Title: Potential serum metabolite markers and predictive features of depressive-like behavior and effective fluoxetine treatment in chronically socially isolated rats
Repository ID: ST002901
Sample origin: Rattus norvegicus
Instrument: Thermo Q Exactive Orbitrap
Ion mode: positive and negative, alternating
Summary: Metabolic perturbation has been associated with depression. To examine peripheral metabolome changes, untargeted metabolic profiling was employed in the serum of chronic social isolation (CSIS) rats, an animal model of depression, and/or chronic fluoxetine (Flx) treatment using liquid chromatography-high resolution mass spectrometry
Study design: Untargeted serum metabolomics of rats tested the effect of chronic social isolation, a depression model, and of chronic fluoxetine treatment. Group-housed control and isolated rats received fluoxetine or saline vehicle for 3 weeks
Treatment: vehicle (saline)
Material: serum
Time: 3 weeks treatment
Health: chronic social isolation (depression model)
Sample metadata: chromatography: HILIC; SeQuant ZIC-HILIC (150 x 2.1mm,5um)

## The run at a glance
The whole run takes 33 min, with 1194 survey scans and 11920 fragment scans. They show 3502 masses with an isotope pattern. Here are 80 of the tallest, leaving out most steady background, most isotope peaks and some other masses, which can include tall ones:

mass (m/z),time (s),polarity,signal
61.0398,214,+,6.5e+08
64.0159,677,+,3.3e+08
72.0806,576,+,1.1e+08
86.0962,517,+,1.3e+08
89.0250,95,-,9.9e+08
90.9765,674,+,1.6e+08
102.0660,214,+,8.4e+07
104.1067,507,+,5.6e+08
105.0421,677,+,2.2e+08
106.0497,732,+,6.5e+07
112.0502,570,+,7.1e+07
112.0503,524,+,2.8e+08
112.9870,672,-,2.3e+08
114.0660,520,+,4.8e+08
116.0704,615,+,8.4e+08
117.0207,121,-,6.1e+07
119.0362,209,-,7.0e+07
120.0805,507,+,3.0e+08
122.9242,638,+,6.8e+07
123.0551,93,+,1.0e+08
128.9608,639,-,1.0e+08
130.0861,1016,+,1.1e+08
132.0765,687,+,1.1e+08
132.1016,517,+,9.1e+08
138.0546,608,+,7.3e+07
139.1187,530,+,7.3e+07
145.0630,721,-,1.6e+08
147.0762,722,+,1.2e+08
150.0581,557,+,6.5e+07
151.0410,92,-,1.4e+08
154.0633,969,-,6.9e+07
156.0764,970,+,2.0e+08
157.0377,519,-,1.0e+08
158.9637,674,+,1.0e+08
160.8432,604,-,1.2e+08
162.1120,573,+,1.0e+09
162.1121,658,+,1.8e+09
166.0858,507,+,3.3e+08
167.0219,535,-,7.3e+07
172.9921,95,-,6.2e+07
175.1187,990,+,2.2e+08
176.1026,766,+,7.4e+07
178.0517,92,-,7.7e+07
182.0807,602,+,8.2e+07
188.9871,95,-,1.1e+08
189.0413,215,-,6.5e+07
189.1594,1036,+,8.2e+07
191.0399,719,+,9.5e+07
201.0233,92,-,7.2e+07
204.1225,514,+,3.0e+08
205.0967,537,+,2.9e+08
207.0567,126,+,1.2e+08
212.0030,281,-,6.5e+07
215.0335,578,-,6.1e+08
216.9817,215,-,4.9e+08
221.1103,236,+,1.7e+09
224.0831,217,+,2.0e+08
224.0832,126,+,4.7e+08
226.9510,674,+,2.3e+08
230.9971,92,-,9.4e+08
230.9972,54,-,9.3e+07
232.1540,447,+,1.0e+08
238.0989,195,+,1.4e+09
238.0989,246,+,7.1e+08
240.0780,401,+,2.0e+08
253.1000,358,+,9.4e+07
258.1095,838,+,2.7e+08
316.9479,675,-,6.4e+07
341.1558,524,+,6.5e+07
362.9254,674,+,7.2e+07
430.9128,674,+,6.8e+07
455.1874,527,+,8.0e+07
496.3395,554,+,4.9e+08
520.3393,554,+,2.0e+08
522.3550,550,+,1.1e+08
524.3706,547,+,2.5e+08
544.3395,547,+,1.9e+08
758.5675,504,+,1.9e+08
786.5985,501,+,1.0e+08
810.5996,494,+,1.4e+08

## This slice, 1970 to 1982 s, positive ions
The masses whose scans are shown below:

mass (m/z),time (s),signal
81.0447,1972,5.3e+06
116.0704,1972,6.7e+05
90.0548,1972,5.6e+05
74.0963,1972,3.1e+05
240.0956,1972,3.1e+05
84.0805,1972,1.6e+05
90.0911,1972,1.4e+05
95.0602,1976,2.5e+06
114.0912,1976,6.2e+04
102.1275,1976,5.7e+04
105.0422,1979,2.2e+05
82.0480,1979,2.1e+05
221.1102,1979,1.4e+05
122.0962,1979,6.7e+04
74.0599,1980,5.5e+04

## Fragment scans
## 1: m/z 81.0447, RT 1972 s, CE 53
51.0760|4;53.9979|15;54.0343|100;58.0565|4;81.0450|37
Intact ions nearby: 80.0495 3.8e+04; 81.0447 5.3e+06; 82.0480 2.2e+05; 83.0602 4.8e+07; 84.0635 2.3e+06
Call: Likely formula C4H4N2 ([M+H]+, ion C4H5N2+). (p = 0.71).
Fragment ions: 81.0450 C4H5N2+ (precursor) | 54.0343 C3H4N+ (HCN lost)
Ranked candidates for C4H4N2 [M+H]+: Pyridazine, c1ccnnc1 8% | Pyrimidine, c1cncnc1 8% | Pyrazine, c1cnccn1 5% | not listed 79%

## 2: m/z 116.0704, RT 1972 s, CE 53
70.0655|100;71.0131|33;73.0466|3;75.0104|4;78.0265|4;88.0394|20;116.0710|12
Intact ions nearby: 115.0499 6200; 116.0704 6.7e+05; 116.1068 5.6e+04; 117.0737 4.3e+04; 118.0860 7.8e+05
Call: [M+H]+ of C5H9NO2; best candidate, uncertain: Proline, O=C(O)C1CCCN1. (p = 0.59). Likely class: Carboxylic acids and derivatives.
Fragment ions: 116.0710 C5H10NO2+ (precursor) | 88.0394 C3H6NO2+ (C2H4 lost) | 71.0131 C3H3O2+ (C2H7N lost) | 70.0655 C4H8N+ (CH2O2 lost)
Ranked candidates for C5H9NO2 [M+H]+: Proline, O=C(O)C1CCCN1 59% | not listed 41%

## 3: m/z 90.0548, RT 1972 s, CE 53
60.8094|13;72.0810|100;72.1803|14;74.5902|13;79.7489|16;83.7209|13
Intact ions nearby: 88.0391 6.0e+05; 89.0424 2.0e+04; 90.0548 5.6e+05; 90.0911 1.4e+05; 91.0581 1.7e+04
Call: Composition C3H8NO2+; not identified further. A better scan would help confirm this. Some main peaks are unassigned, so the spectrum may be mixed.

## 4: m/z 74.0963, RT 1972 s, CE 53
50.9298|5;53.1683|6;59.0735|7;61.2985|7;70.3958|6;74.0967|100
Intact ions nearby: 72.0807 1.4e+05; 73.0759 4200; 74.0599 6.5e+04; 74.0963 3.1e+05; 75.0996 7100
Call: Composition C4H12N+; not identified further. A better scan would help confirm this.

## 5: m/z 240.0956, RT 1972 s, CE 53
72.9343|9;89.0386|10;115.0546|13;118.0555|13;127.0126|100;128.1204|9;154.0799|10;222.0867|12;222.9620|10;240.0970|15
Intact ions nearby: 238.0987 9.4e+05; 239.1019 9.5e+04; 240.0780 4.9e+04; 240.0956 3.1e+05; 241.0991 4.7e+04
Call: Composition C13H17ClNO+; not identified further. What was isolated is the M+2 isotope of that ion.

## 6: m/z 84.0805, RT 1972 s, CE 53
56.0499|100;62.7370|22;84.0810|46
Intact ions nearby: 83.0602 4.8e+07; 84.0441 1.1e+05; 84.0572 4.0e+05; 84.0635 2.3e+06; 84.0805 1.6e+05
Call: Composition C5H10N+; not identified further. A better scan would help confirm this. (p = 0.97) The spectrum may be mixed.
Fragment ions: 84.0810 C5H10N+ (precursor) | 56.0499 C3H6N+ (C2H4 lost)

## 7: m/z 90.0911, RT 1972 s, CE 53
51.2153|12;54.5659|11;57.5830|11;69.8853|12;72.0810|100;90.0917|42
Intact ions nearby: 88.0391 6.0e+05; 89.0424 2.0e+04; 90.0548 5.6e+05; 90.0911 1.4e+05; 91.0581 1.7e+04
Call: Likely formula C4H11NO ([M+H]+, ion C4H12NO+). A better scan would help confirm this. (p = 0.83) The spectrum may be mixed.
Fragment ions: 90.0917 C4H12NO+ (precursor) | 72.0810 C4H10N+ (H2O lost)
Ranked candidates for C4H11NO [M+H]+: Dimethylethanolamine, CN(C)CCO 37% | 2-(ethylamino)ethanol, CCNCCO 11% | propan-2-yloxymethanamine, CC(C)OCN 4% | not listed 48%

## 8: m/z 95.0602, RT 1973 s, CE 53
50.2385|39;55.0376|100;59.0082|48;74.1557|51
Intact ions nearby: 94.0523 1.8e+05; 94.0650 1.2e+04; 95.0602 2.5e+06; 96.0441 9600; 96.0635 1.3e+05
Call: Composition C5H7N2+; not identified further. A better scan would help confirm this. Some main peaks are unassigned, so the spectrum may be mixed.

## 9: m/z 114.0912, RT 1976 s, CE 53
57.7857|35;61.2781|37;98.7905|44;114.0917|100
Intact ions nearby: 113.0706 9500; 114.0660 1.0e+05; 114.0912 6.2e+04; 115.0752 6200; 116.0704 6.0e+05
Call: Tentative composition C6H12NO+. A better scan would help confirm this. The spectrum may be mixed.

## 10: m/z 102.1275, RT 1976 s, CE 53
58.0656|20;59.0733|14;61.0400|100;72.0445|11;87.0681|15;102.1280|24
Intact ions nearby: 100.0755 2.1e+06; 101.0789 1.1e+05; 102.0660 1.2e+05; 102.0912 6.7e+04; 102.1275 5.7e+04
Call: Likely formula C6H15N ([M+H]+, ion C6H16N+). Some main peaks are unassigned, so the spectrum may be mixed. The spectrum may be mixed.

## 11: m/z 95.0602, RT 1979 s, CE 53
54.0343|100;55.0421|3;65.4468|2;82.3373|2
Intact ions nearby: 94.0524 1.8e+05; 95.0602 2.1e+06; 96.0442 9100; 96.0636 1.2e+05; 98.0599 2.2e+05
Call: Composition C5H7N2+; not identified further. (p = 0.97).
Fragment ions: 54.0343 C3H4N+ (C2H3N lost)

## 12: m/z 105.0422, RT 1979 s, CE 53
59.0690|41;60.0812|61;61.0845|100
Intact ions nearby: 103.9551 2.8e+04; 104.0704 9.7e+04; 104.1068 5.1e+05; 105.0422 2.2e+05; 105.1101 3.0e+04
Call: Composition C4H6N2Na+; not identified further. This ion alone may not settle the call.

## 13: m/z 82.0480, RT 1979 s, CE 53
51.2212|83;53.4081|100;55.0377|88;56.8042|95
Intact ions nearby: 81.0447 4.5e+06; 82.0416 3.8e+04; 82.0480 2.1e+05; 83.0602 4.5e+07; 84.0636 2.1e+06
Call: Composition C4H5N2+; not identified further. What was isolated is the M+1 isotope of that ion.

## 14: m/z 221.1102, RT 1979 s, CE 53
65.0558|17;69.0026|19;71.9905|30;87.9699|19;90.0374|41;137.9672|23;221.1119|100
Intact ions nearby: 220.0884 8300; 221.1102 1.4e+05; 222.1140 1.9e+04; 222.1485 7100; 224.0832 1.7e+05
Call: [M+H]+ of C12H16N2S; best candidate, uncertain: Xylazine, Cc1cccc(C)c1NC1=NCCCS1.

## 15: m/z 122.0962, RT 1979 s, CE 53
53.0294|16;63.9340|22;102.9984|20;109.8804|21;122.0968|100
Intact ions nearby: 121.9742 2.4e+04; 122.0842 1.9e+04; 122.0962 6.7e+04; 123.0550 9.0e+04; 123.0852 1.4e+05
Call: Tentative composition C8H12N+.

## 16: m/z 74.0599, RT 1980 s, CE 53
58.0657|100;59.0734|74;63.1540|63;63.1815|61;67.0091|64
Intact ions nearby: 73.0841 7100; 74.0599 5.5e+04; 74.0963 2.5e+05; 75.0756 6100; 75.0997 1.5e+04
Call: Composition C3H8NO+; not identified further. The spectrum may be mixed.

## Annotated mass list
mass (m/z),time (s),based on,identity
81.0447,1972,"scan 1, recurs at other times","probably C4H4N2 [M+H]+ (perhaps background, or a peak's tail)"
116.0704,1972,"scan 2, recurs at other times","tentatively Proline, C5H9NO2 [M+H]+ (perhaps background, or a peak's tail)"
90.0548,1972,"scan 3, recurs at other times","probably C3H8NO2+ (the spectrum may be mixed) (perhaps background, or a peak's tail)"
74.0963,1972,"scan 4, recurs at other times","probably C4H12N+ (perhaps background, or a peak's tail)"
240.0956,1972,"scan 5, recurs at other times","perhaps an isotope peak of C13H17ClNO+ (perhaps background, or a peak's tail)"
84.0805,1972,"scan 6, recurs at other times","probably C5H10N+ (the spectrum may be mixed) (perhaps background, or a peak's tail)"
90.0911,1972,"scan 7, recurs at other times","probably C4H11NO [M+H]+ (the spectrum may be mixed) (perhaps background, or a peak's tail)"
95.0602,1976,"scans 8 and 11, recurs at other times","probably C5H7N2+ (the spectrum may be mixed) (perhaps background, or a peak's tail)"
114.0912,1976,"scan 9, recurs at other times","tentatively C6H12NO+ (the spectrum may be mixed) (perhaps background, or a peak's tail)"
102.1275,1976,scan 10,probably C6H15N [M+H]+ (the spectrum may be mixed)
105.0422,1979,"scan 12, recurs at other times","probably C4H6N2Na+ (perhaps background, or a peak's tail)"
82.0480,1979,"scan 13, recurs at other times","perhaps an isotope peak of C4H5N2+ (perhaps background, or a peak's tail)"
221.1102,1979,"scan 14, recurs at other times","tentatively Xylazine, C12H16N2S [M+H]+ (perhaps background, or a peak's tail)"
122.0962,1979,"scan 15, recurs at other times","tentatively C8H12N+ (perhaps background, or a peak's tail)"
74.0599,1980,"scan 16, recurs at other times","probably C3H8NO+ (the spectrum may be mixed) (perhaps background, or a peak's tail)"